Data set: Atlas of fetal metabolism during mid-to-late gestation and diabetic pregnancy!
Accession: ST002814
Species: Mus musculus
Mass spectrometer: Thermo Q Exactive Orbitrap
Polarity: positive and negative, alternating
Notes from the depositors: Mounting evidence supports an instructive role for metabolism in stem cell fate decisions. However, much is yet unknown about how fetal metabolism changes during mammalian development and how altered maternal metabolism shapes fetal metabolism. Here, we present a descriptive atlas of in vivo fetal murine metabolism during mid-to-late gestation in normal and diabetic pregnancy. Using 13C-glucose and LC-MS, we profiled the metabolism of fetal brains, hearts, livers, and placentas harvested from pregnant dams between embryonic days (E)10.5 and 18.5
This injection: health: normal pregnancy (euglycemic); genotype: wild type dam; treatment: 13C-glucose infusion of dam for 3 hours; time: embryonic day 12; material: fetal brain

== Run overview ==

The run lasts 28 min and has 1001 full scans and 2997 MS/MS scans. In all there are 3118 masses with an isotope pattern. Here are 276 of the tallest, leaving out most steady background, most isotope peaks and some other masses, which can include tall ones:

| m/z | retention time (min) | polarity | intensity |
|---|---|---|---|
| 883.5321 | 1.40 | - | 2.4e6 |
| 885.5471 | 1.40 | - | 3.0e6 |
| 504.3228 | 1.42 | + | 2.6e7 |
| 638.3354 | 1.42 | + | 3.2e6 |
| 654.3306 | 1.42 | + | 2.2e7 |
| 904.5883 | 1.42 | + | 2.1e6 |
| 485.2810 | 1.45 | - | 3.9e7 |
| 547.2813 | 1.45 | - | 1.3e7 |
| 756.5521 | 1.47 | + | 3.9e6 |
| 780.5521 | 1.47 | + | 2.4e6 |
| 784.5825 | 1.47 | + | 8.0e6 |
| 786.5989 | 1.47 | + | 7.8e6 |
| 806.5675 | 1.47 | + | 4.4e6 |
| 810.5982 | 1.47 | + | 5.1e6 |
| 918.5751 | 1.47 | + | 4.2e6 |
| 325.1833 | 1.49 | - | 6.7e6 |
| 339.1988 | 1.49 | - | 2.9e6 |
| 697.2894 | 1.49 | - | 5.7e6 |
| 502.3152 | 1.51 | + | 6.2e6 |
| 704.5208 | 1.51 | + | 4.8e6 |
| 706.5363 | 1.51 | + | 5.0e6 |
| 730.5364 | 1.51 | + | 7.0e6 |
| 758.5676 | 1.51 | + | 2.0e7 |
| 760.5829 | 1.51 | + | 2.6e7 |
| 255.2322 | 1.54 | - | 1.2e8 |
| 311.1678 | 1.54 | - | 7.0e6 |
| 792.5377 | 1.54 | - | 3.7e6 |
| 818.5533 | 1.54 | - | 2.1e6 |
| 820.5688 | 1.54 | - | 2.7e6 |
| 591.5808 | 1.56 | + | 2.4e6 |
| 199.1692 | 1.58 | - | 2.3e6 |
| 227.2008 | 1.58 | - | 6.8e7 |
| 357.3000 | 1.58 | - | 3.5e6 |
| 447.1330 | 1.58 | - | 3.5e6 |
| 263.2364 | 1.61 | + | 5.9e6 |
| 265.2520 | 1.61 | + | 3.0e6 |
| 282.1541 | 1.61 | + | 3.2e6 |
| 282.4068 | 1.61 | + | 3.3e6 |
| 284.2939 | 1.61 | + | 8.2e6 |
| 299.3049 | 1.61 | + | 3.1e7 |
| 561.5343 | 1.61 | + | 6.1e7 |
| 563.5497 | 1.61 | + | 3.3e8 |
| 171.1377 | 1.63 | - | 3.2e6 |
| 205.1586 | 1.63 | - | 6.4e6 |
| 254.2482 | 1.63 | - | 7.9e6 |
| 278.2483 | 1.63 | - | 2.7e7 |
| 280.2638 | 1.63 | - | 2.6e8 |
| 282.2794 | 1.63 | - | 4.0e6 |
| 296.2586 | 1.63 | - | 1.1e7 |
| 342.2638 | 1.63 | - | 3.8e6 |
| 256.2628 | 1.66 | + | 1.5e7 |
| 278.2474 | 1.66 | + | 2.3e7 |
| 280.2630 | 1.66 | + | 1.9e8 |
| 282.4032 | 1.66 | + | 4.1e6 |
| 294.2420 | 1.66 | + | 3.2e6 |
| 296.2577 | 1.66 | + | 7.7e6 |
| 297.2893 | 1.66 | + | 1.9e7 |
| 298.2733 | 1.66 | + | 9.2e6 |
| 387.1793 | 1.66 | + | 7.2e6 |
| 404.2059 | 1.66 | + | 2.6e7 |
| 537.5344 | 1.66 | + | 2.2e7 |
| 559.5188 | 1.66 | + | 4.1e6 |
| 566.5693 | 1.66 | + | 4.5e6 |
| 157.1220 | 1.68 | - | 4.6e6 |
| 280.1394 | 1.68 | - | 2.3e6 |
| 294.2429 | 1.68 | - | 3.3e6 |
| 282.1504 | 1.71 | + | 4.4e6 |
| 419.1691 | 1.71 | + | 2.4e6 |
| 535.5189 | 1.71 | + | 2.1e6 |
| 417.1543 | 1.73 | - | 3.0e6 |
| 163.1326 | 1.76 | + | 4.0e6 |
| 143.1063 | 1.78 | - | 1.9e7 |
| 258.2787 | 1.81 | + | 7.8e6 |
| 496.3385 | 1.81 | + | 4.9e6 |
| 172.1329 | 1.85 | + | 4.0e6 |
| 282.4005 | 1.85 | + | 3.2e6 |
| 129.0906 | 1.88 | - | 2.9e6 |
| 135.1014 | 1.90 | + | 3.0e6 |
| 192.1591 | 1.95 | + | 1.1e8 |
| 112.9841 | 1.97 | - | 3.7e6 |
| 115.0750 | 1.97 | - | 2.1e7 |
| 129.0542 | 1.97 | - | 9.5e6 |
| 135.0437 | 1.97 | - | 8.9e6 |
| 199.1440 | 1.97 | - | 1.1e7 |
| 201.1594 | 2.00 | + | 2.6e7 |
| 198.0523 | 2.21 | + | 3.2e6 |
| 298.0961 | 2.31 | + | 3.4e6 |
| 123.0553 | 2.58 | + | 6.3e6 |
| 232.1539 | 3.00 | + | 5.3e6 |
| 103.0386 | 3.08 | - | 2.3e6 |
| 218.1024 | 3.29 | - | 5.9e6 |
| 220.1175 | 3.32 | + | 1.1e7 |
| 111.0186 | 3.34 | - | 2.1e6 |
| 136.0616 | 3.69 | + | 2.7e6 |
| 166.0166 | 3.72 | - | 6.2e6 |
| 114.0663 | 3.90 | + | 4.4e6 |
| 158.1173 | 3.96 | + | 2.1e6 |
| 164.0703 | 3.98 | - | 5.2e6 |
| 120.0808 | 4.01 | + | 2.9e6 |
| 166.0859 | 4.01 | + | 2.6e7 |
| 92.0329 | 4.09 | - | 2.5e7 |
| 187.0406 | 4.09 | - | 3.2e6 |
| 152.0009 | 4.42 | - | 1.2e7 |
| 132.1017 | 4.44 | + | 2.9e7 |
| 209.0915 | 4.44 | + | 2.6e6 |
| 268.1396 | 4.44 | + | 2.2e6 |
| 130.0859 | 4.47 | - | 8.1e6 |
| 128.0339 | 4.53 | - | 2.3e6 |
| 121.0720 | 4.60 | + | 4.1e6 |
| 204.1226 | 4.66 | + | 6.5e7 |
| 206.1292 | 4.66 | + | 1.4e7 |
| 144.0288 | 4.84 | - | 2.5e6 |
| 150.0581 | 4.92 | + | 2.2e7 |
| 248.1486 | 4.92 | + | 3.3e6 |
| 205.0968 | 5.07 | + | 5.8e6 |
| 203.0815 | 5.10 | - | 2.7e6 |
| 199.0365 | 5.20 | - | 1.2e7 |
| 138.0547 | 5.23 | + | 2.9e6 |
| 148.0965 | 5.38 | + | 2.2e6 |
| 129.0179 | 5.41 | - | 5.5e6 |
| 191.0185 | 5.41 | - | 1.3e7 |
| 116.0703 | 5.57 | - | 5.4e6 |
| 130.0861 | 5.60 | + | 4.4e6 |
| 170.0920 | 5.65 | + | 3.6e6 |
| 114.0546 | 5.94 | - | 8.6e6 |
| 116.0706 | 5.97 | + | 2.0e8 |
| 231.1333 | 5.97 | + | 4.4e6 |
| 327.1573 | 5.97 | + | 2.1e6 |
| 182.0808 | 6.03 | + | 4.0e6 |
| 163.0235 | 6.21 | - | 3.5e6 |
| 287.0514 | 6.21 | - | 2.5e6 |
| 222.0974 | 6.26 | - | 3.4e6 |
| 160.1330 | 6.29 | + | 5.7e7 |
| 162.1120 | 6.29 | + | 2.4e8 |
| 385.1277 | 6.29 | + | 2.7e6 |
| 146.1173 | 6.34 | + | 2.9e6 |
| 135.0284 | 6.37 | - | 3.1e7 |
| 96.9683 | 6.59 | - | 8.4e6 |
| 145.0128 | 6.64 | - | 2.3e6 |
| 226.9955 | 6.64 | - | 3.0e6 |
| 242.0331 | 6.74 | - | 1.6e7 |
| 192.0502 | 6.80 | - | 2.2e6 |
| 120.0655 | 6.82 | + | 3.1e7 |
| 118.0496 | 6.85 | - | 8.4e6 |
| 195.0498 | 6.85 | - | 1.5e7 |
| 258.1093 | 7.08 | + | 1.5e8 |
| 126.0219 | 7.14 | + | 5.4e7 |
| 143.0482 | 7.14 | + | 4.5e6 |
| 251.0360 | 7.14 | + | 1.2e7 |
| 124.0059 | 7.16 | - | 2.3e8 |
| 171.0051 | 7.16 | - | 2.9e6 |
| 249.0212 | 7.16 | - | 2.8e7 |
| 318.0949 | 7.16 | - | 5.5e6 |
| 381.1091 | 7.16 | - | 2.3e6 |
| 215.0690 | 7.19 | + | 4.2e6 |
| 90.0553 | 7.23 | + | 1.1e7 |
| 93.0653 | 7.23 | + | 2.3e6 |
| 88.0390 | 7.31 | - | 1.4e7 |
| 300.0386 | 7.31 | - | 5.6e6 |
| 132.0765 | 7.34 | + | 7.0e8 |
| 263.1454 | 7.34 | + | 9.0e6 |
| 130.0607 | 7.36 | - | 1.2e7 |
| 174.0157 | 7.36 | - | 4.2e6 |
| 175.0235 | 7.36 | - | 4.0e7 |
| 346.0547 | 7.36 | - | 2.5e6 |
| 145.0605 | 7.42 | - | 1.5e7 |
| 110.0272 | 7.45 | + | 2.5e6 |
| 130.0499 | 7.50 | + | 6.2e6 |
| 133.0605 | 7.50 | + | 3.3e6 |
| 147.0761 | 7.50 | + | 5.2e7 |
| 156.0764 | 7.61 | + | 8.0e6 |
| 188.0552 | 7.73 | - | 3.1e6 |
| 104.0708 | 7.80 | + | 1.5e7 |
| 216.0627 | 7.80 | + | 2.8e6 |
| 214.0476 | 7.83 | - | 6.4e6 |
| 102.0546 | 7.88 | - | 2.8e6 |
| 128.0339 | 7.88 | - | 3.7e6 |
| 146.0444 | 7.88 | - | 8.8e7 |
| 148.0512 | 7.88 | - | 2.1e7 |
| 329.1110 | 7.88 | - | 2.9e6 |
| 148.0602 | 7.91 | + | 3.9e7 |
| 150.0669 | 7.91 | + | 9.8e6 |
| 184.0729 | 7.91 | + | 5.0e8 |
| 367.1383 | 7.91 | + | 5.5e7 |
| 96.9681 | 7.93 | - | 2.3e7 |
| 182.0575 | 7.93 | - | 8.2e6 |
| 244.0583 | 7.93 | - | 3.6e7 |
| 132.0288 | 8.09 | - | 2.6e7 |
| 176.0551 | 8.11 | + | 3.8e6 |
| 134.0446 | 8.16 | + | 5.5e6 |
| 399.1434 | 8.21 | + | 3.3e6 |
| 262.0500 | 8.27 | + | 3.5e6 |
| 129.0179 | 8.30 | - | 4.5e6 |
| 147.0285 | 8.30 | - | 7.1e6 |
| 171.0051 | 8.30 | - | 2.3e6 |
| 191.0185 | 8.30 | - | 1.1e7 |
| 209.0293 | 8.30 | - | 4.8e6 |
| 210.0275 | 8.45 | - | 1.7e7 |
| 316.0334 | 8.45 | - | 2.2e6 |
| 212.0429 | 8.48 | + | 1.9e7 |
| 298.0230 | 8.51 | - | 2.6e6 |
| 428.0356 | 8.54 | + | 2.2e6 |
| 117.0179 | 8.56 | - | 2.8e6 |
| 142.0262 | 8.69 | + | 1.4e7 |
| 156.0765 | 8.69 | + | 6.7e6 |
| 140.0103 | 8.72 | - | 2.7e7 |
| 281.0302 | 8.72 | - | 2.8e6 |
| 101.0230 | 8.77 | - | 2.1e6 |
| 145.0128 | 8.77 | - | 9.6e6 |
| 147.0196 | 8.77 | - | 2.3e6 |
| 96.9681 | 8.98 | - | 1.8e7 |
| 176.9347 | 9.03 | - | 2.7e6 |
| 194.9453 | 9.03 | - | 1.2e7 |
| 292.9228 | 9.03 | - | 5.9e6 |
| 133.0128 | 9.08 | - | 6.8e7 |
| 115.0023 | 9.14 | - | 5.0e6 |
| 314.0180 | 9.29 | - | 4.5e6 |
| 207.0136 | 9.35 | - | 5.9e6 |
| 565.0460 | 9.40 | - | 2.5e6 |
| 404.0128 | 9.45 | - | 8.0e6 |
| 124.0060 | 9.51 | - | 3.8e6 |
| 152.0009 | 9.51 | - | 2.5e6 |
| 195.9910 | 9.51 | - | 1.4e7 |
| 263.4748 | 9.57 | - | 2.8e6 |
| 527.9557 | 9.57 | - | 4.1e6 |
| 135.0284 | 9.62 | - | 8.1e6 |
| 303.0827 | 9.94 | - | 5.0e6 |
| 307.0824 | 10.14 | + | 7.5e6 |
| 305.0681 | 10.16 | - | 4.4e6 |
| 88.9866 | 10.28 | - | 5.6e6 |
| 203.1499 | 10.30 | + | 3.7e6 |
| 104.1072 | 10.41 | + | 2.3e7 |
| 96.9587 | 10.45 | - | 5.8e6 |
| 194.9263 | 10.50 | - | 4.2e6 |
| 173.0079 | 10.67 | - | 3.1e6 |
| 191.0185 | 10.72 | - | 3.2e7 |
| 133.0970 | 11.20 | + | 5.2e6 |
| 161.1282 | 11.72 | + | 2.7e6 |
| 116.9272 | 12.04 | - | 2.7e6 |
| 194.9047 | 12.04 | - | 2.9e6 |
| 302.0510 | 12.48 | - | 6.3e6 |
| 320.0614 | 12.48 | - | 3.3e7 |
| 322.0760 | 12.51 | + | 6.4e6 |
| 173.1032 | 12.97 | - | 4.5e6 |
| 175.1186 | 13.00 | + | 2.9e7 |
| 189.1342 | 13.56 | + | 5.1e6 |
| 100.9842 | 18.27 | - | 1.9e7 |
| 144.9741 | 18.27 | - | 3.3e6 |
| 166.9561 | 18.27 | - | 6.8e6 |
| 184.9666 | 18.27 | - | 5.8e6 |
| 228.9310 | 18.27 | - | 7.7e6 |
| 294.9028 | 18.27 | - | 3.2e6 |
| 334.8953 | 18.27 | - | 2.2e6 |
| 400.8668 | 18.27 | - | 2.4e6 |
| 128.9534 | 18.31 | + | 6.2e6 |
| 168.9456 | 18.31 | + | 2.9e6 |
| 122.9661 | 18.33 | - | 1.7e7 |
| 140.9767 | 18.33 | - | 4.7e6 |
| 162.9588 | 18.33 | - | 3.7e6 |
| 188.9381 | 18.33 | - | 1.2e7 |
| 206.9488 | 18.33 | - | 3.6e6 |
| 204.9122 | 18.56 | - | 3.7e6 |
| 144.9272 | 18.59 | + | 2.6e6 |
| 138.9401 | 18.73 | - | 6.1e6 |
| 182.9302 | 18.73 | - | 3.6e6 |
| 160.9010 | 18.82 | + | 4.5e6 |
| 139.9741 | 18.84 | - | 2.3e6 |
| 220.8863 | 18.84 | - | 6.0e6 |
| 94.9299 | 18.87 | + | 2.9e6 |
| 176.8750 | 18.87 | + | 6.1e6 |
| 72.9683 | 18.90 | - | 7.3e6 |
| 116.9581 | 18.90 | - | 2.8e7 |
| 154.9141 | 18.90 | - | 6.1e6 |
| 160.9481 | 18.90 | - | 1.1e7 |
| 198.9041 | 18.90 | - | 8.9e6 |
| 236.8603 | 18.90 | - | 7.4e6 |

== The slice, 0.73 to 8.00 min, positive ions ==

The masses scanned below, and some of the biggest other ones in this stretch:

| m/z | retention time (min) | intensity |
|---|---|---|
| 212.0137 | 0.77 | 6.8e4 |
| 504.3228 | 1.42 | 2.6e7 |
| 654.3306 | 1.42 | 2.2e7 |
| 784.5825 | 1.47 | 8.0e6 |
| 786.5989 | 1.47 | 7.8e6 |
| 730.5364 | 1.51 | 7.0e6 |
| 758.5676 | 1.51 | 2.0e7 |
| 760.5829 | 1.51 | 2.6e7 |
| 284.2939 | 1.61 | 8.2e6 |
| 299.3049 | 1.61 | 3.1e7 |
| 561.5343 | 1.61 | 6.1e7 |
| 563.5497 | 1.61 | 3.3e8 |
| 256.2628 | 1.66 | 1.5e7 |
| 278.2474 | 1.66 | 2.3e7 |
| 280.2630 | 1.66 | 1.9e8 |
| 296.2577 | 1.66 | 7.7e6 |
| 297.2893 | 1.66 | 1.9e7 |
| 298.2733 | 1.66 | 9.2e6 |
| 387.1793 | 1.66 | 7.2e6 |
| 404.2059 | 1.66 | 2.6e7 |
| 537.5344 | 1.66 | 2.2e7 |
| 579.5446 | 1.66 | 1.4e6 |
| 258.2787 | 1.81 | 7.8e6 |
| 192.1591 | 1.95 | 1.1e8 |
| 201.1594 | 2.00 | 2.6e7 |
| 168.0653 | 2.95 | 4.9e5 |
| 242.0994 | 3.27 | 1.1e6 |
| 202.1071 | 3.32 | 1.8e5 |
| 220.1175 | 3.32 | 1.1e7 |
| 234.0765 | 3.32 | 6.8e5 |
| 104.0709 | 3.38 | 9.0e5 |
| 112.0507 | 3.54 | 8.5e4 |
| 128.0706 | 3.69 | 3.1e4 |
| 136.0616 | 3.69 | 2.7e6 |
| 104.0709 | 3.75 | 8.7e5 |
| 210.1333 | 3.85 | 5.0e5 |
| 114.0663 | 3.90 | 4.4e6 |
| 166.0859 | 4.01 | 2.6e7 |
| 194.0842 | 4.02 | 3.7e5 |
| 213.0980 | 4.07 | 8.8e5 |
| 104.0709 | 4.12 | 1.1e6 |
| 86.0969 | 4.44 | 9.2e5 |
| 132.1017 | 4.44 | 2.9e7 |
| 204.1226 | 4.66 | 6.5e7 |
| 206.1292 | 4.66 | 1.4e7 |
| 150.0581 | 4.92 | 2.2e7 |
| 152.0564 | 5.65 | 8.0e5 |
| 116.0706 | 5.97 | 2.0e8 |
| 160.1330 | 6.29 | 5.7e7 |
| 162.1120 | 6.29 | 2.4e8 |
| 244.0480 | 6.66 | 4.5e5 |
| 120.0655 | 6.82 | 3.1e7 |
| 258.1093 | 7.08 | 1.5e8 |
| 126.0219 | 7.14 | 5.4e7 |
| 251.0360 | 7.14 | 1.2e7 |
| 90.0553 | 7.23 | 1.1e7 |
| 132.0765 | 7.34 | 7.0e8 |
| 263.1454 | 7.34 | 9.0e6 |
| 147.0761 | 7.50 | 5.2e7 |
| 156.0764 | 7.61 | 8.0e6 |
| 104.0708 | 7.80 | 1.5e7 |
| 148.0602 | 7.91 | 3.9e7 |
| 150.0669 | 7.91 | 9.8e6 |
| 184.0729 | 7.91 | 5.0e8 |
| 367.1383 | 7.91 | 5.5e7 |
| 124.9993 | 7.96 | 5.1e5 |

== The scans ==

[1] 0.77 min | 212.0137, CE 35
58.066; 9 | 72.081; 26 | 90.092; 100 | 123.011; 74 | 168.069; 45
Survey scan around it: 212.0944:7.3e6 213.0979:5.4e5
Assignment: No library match. No confident formula. The spectrum may be mixed.

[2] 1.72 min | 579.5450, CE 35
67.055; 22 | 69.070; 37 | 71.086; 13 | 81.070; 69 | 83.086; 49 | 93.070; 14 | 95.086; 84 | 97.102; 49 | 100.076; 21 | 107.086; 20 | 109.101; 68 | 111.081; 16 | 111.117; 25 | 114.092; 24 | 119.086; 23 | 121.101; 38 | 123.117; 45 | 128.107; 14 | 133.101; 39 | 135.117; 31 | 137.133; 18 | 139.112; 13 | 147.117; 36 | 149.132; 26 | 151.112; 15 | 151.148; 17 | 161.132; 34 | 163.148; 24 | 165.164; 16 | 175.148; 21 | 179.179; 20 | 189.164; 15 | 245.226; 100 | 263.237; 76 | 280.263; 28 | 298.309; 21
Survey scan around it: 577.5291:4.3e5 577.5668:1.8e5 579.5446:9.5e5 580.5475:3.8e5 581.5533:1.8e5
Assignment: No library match. Candidate ion formulas, none certain: C36H71N2O3+, score 0.64. Top candidate: [M+H]+ of C36H70N2O3. Assuming C36H71N2O3+: peaks explained: 298.309 C19H40NO+, 280.263 C18H34NO+, 263.237 C18H31O+, 245.226 C18H29+, 189.164 C14H21+, 179.179 C13H23+, 175.148 C13H19+, 165.164 C12H21+, 163.148 C12H19+, 161.132 C12H17+, 151.148 C11H19+, 151.112 C10H15O+, 149.132 C11H17+, 147.117 C11H15+, 139.112 C9H15O+, 137.133 C10H17+, 135.117 C10H15+, 133.101 C10H13+, 128.107 C7H14NO+, 123.117 C9H15+, 121.101 C9H13+, 119.086 C9H11+, 114.092 C6H12NO+, 111.117 C8H15+, 111.081 C7H11O+, 109.101 C8H13+, 107.086 C8H11+, 100.076 C5H10NO+, 97.102 C7H13+, 95.086 C7H11+, 93.070 C7H9+, 83.086 C6H11+, 81.070 C6H9+, 71.086 C5H11+, 69.070 C5H9+, 67.055 C5H7+.

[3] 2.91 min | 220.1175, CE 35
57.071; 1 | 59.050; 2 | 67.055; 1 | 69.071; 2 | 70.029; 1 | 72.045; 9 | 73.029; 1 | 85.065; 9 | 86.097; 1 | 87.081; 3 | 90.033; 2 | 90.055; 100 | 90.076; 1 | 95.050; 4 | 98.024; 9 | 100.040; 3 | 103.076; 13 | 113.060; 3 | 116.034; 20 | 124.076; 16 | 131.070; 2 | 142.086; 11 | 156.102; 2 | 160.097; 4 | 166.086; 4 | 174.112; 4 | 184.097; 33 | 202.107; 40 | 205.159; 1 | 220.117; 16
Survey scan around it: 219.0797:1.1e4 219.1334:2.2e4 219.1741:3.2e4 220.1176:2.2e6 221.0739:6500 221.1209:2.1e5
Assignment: Neutral formula C9H17NO5 ([M+H]+); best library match pantothenic acid, SMILES CC(C)(CO)C(O)C(=O)NCCC(=O)O.
Peak formulas, by exact mass:
- 57.071 C4H9+
- 59.050 C3H7O+
- 67.055 C5H7+
- 69.071 C5H9+
- 70.029 C3H4NO+
- 72.045 C3H6NO+
- 73.029 C3H5O2+
- 85.065 C5H9O+
- 86.097 C5H12N+
- 87.081 C5H11O+
- 90.055 C3H8NO2+
- 95.050 C6H7O+
- 98.024 C4H4NO2+
- 100.040 C4H6NO2+
- 103.076 C5H11O2+ (piece *C(O)C(C)(C)CO)
- 113.060 C6H9O2+
- 116.034 C4H6NO3+ (piece *C(=O)NCCC(=O)O)
- 124.076 C7H10NO+
- 131.070 C6H11O3+ (piece *C(=O)C(O)C(C)(C)CO)
- 142.086 C7H12NO2+ loss of C2H6O3
- 156.102 C8H14NO2+ loss of CH2O2 + H2O
- 160.097 C7H14NO3+ (piece *CNC(=O)C(O)C(C)(C)CO)
- 166.086 C9H12NO2+ loss of 3 H2O
- 174.112 C8H16NO3+ loss of CH2O2
- 184.097 C9H14NO3+ loss of 2 H2O
- 202.107 C9H16NO4+ loss of H2O
- 220.117 C9H18NO5+ precursor

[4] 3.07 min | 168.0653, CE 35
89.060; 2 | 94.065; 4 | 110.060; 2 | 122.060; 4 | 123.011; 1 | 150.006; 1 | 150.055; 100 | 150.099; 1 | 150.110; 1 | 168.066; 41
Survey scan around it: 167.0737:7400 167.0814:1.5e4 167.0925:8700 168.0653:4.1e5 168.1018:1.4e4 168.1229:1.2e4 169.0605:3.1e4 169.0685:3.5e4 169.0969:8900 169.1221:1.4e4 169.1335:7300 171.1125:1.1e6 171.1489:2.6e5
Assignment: Likely formula C8H9NO3 ([M+H]+, ion C8H10NO3+).
Chance of each structure for C8H9NO3 [M+H]+:
- Pyridoxal, Cc1ncc(CO)c(C=O)c1O (0.15)
- other (0.85)
Peak formulas, by exact mass:
- 150.055 C8H8NO2+ loss of H2O
- 168.066 C8H10NO3+ precursor

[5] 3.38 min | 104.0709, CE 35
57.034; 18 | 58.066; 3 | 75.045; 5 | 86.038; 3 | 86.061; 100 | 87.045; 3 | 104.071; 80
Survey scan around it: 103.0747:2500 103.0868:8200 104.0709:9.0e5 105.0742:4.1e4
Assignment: [M+H]+ of C4H9NO2; a weak lead is 3-aminoisobutanoic acid, CC(CN)C(=O)O or something close to it.
Chance of each structure for C4H9NO2 [M+H]+:
- 3-aminoisobutanoic acid, CC(CN)C(=O)O (0.40)
- other (0.60)
Peak formulas, by exact mass:
- 57.034 C3H5O+ loss of CH5NO
- 75.045 C3H7O2+ loss of CH3N
- 86.061 C4H8NO+ loss of H2O
- 104.071 C4H10NO2+ precursor

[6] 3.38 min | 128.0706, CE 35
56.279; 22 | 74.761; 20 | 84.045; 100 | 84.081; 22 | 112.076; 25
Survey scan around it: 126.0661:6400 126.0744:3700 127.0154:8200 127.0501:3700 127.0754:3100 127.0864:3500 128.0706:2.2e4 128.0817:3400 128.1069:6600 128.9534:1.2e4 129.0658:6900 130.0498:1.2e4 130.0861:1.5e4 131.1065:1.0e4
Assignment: The ion is C6H10NO2+.
Peak formulas, by exact mass:
- 84.045 C4H6NO+ loss of C2H4O
- 84.081 C5H10N+ loss of CO2

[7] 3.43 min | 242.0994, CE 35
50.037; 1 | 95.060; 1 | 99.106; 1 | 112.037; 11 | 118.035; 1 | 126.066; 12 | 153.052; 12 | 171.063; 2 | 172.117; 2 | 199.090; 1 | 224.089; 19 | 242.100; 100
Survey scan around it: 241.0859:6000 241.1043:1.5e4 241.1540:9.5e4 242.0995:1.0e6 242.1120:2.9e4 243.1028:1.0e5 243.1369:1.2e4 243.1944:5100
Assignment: This mass peaks at the same time as that of scan 3, and together they fit one molecule, C9H17NO5, as [M+H]+ there and [M+Na]+ here. Tentatively pantothenic acid, CC(C)(CO)C(O)C(=O)NCCC(=O)O (C9H17NO5, [M+Na]+).
Chance of each structure for C9H17NO5 [M+Na]+:
- pantothenic acid, CC(C)(CO)C(O)C(=O)NCCC(=O)O (0.59)
- CC(C)(CO)C(O)C(=O)OCCC(N)=O (0.07)
- 3-[(2,4-dihydroxy-4-methylpentanoyl)amino]propanoic acid, CC(C)(O)CC(O)C(=O)NCCC(=O)O (0.05)
- 2-[(2,4-dihydroxy-3,3-dimethylbutanoyl)amino]propanoic acid, CC(NC(=O)C(O)C(C)(C)CO)C(=O)O (0.03)
- other (0.26)
Peak formulas, by exact mass:
- 112.037 C3H7NNaO2+
- 153.052 C6H10NaO3+ loss of C3H7NO2
- 171.063 C6H12NaO4+ loss of C3H5NO
- 224.089 C9H15NNaO4+ loss of H2O
- 242.100 C9H17NNaO5+ precursor

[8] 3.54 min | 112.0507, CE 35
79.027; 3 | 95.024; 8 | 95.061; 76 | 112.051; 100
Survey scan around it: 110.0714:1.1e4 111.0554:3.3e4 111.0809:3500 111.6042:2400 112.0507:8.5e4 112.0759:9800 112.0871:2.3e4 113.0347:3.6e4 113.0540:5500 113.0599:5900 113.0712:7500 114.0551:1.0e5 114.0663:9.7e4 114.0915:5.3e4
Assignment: The ion is C4H6N3O+. A better scan would help confirm this.

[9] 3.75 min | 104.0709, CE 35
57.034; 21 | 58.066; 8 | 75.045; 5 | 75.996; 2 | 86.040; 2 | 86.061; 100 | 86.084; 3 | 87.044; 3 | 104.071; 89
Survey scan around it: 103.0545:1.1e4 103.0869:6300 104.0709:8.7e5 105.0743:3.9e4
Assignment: [M+H]+ of C4H9NO2; a weak lead is 3-aminoisobutanoic acid, CC(CN)C(=O)O or something close to it.
Chance of each structure for C4H9NO2 [M+H]+:
- 3-aminoisobutanoic acid, CC(CN)C(=O)O (0.40)
- other (0.60)
Peak formulas, by exact mass:
- 57.034 C3H5O+ loss of CH5NO
- 58.066 C3H8N+ loss of CH2O2
- 75.045 C3H7O2+ loss of CH3N
- 86.061 C4H8NO+ loss of H2O
- 104.071 C4H10NO2+ precursor

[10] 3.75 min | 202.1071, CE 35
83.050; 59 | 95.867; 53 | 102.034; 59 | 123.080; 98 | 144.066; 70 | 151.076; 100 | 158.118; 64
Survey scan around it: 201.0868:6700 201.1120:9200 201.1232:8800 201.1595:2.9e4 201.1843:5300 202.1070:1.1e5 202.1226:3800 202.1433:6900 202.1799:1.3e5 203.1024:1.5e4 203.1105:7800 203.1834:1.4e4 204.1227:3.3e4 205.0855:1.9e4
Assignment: This mass peaks at the same time as that of scan 3, which has this ion among its fragments, so it may be a piece formed before the scan. Without that clue: Best ion formula, uncertain: C9H16NO4+. The spectrum may be mixed.
Peak formulas, by exact mass:
- 83.050 C5H7O+
- 102.034 C7H4N+
- 123.080 C8H11O+ loss of CH5NO3
- 144.066 C6H10NO3+ loss of C3H6O
- 158.118 C8H16NO2+ loss of CO2

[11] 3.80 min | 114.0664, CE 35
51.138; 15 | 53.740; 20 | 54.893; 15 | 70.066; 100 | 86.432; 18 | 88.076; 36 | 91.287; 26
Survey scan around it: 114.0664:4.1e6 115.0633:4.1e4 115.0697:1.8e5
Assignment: Best ion formula, uncertain: C4H8N3O+. A better scan would help confirm this. Much of the strong signal is not assigned to this ion.

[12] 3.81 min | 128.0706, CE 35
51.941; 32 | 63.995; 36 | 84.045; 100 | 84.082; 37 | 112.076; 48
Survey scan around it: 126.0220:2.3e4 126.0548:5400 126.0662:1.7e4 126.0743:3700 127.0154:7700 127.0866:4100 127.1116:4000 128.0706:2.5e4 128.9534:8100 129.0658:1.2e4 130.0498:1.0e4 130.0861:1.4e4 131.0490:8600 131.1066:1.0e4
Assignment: Likely formula C6H9NO2 ([M+H]+, ion C6H10NO2+).
Peak formulas, by exact mass:
- 63.995 C4O+•
- 84.045 C4H6NO+ loss of C2H4O
- 84.082 C5H10N+ loss of CO2

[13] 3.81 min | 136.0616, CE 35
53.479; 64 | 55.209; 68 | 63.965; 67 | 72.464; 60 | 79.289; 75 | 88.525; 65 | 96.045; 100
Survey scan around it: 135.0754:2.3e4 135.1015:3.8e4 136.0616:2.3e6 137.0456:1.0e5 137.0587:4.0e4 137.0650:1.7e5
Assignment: Best ion formula, uncertain: C5H6N5+. A better scan would help confirm this. Much of the strong signal is not assigned to this ion.

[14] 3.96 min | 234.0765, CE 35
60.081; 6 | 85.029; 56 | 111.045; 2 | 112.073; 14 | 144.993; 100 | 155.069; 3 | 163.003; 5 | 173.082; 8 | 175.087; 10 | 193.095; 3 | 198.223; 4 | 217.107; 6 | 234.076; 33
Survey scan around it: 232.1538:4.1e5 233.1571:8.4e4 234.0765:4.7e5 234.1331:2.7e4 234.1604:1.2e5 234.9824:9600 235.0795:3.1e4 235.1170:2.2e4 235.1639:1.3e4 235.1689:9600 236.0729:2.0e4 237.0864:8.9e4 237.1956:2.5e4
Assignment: Tentatively C[N+](C)(CCO)CCCS(=O)(=O)[O-] (C7H17NO4S, [M+Na]+). Class: Organic sulfonic acids and derivatives.
Chance of each structure for C7H17NO4S [M+Na]+:
- C[N+](C)(CCO)CCCS(=O)(=O)[O-] (0.57)
- other (0.43)
Peak formulas, by exact mass:
- 60.081 C3H10N+
- 85.029 C4H5O2+
- 112.073 C4H11NNaO+
- 144.993 C3H6NaO3S+ loss of C4H11NO
- 163.003 C3H8NaO4S+ loss of C4H9N
- 234.076 C7H17NNaO4S+ precursor

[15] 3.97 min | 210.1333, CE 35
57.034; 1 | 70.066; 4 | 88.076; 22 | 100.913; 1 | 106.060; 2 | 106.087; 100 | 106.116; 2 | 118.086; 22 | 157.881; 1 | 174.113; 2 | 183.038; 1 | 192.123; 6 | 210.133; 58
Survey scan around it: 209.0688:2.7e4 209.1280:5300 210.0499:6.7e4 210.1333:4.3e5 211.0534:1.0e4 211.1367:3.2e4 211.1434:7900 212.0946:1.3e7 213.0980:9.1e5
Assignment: [M+H]+ of C8H19NO5, probably bis-tris, OCCN(CCO)C(CO)(CO)CO.
Chance of each structure for C8H19NO5 [M+H]+:
- bis-tris, OCCN(CCO)C(CO)(CO)CO (0.87)
- other (0.13)
Peak formulas, by exact mass:
- 70.066 C4H8N+
- 88.076 C4H10NO+
- 106.087 C4H12NO2+ (piece *N(CCO)CCO)
- 118.086 C5H12NO2+ loss of C3H8O3
- 192.123 C8H18NO4+ loss of H2O
- 210.133 C8H20NO5+ precursor

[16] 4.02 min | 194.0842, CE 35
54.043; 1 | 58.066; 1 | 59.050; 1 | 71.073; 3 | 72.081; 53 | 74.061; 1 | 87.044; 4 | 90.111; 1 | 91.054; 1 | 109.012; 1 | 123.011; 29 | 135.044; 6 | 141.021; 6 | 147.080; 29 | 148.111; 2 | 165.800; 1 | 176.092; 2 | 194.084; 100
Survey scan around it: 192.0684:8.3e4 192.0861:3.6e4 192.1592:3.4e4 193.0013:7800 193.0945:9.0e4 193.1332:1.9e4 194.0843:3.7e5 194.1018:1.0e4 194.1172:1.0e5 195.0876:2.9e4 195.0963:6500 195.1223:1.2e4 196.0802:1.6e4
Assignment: Best ion formula, uncertain: C7H16NO3S+.
Peak formulas, by exact mass:
- 72.081 C4H10N+
- 87.044 C4H7O2+
- 123.011 C3H7O3S+ loss of C4H9N
- 194.084 C7H16NO3S+ precursor

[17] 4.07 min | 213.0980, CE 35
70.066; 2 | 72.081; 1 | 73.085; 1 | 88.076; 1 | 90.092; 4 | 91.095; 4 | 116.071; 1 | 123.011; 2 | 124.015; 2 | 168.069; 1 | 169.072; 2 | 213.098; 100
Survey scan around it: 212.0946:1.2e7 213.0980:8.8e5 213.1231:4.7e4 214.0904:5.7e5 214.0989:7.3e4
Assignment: The ion is C7H18NO4S+. What was isolated is the M+1 isotope of that ion.

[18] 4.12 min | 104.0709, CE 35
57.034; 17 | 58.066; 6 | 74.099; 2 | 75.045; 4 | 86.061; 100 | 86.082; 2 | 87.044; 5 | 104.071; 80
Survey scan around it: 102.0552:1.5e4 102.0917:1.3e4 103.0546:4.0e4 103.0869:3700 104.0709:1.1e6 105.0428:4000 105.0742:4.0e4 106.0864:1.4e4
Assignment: [M+H]+ of C4H9NO2; a weak lead is 3-aminoisobutanoic acid, CC(CN)C(=O)O or something close to it.
Chance of each structure for C4H9NO2 [M+H]+:
- 3-aminoisobutanoic acid, CC(CN)C(=O)O (0.40)
- other (0.60)
Peak formulas, by exact mass:
- 57.034 C3H5O+ loss of CH5NO
- 58.066 C3H8N+ loss of CH2O2
- 75.045 C3H7O2+ loss of CH3N
- 86.061 C4H8NO+ loss of H2O
- 87.044 C4H7O2+ loss of NH3
- 104.071 C4H10NO2+ precursor

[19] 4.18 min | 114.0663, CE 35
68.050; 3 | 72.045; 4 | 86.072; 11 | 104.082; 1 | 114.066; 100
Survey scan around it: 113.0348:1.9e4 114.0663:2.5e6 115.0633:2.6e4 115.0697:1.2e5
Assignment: Tentatively Creatinine, CN1CC(=O)NC1=N (C4H7N3O, [M+H]+).
Chance of each structure:
- Creatinine, CN1CC(=O)NC1=N as [M+H]+ (0.59)
- Creatine, CN(CC(=O)O)C(=N)N as [M+H-H2O]+ (0.05)
- other (0.36)
Peak formulas, by exact mass:
- 72.045 C3H6NO+ loss of CH2N2
- 86.072 C3H8N3+ loss of CO
- 114.066 C4H8N3O+ precursor

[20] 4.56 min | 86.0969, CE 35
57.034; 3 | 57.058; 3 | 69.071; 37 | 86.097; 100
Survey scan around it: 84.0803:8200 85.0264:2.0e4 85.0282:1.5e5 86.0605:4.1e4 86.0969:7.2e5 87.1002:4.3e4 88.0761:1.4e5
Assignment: The ion is C5H12N+.
Peak formulas, by exact mass:
- 69.071 C5H9+ loss of NH3
- 86.097 C5H12N+ precursor

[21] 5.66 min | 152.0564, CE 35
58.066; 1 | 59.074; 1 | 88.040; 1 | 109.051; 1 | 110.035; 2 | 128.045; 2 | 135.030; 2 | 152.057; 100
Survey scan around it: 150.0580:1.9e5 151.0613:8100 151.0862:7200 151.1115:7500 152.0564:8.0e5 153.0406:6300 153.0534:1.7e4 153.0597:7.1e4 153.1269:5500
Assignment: The ion is C5H6N5O+.
Peak formulas, by exact mass:
- 109.051 C4H5N4+ loss of HNCO
- 110.035 C4H4N3O+ loss of CH2N2
- 135.030 C5H3N4O+ loss of NH3
- 152.057 C5H6N5O+ precursor

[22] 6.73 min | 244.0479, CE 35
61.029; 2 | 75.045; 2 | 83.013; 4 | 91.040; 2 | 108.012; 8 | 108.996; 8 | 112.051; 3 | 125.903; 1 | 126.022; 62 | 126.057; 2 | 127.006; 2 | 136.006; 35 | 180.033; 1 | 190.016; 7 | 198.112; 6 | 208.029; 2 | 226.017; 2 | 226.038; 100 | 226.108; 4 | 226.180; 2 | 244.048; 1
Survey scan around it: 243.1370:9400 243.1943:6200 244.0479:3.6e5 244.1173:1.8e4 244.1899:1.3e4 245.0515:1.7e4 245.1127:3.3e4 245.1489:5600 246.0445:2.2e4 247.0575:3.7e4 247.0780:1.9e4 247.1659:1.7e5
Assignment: Likely formula C6H13NO7S ([M+H]+, ion C6H14NO7S+).
Chance of each structure for C6H13NO7S [M+H]+:
- O=C(NCCS(=O)(=O)O)C(O)C(O)CO (in silico) (0.21)
- other (0.79)
Peak formulas, by exact mass:
- 108.012 C2H6NO2S+
- 108.996 C2H5O3S+
- 126.022 C2H8NO3S+
- 136.006 C3H6NO3S+
- 190.016 C6H8NO4S+ loss of 3 H2O
- 226.038 C6H12NO6S+ loss of H2O
- 244.048 C6H14NO7S+ precursor

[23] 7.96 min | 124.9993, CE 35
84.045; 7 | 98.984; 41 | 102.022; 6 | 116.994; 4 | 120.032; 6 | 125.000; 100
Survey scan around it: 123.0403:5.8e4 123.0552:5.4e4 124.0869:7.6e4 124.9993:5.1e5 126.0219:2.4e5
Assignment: The ion is C4H6KO2+. Another ion of the same compound would help confirm this.
Peak formulas, by exact mass:
- 98.984 C2H4KO2+ loss of C2H2
- 125.000 C4H6KO2+ precursor

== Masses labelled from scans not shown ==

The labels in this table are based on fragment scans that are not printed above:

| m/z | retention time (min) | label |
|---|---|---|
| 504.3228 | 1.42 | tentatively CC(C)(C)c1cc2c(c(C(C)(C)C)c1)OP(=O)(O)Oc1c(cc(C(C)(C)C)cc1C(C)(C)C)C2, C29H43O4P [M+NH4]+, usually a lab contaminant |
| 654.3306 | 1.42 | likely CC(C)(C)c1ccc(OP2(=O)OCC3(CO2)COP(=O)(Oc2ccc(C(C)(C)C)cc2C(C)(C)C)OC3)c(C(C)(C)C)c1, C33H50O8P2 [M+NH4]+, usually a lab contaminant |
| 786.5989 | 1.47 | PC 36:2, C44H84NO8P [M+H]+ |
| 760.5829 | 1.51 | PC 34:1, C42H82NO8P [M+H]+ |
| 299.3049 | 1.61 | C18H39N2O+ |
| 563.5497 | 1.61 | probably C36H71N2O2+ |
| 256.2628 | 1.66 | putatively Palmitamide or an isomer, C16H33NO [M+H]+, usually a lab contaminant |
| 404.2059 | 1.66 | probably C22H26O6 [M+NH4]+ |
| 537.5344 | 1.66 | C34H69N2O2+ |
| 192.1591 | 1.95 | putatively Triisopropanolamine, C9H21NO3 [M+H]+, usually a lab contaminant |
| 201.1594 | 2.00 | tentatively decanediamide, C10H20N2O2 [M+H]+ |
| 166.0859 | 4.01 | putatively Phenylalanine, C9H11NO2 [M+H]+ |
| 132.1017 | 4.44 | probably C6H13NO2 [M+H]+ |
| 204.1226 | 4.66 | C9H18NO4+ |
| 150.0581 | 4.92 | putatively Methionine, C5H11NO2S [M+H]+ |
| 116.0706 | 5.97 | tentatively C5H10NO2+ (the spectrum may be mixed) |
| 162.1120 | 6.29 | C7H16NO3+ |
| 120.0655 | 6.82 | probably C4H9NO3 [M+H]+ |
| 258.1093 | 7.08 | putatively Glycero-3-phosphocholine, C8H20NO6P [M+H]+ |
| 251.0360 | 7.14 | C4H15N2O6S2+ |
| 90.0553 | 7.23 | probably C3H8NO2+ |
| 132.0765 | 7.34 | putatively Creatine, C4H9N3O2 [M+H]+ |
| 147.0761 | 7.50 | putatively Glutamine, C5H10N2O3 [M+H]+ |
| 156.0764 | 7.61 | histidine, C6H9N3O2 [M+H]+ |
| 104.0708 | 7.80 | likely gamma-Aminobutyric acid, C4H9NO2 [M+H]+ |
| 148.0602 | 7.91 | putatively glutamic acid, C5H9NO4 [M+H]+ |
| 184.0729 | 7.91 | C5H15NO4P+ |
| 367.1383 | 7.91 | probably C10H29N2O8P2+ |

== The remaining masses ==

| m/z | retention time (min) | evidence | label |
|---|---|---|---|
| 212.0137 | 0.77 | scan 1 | no label |
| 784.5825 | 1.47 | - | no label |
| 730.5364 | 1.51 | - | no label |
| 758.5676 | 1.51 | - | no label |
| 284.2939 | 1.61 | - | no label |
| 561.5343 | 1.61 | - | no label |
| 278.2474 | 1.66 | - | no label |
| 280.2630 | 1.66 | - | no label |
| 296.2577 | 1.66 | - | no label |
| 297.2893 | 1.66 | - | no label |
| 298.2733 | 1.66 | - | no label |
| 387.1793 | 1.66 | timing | probably [M+H]+ of the molecule that gives 404.2059 (C22H26O6) |
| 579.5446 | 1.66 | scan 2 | no label |
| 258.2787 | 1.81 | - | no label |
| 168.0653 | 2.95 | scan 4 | probably C8H9NO3 [M+H]+ |
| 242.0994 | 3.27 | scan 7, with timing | probably [M+Na]+ of the molecule that gives 220.1175 (putatively pantothenic acid) |
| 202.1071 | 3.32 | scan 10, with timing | C9H16NO4+, probably an in-source fragment of the molecule that gives 220.1175 (putatively pantothenic acid) |
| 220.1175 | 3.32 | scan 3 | putatively pantothenic acid, C9H17NO5 [M+H]+ |
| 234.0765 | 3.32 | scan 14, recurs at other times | tentatively C[N+](C)(CCO)CCCS(=O)(=O)[O-], C7H17NO4S [M+Na]+, usually a lab contaminant (perhaps background, or a peak's tail) |
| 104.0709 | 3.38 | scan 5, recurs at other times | tentatively 3-aminoisobutanoic acid or an isomer, C4H9NO2 [M+H]+ (perhaps background, or a peak's tail) |
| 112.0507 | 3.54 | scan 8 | probably C4H6N3O+ |
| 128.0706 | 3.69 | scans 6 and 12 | probably C6H9NO2 [M+H]+ |
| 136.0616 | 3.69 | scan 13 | tentatively C5H6N5+ (the spectrum may be mixed) |
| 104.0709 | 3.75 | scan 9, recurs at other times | tentatively 3-aminoisobutanoic acid or an isomer, C4H9NO2 [M+H]+ (perhaps background, or a peak's tail) |
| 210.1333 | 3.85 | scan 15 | likely bis-tris, C8H19NO5 [M+H]+, usually a lab contaminant |
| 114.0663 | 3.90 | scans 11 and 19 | tentatively Creatinine, C4H7N3O [M+H]+ |
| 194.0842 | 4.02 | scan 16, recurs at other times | tentatively C7H16NO3S+ (perhaps background, or a peak's tail) |
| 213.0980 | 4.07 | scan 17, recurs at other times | perhaps an isotope peak of C7H18NO4S+ (perhaps background, or a peak's tail) |
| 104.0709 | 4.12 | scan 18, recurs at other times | tentatively 3-aminoisobutanoic acid or an isomer, C4H9NO2 [M+H]+ (perhaps background, or a peak's tail) |
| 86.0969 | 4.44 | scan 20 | C5H12N+ |
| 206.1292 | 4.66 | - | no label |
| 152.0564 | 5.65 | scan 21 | C5H6N5O+ |
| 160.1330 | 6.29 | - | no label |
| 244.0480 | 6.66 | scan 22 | probably C6H13NO7S [M+H]+ |
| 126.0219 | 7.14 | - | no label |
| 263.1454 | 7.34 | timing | probably [2M+H]+ of the molecule that gives 132.0765 (putatively Creatine) |
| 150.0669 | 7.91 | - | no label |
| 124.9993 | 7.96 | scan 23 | probably C4H6KO2+ |

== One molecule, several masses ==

- At 1.66 min, 2 masses probably come from one molecule, C22H26O6: 404.2059 [M+NH4]+ and 387.1793 [M+H]+.
- At 3.32 min, 3 masses probably come from one molecule, putatively pantothenic acid (C9H17NO5): 220.1175 [M+H]+, 242.0994 [M+Na]+ and 202.1071 fragment.
- At 7.34 min, 2 masses probably come from one molecule, putatively Creatine (C4H9N3O2): 132.0765 [M+H]+ and 263.1454 [2M+H]+.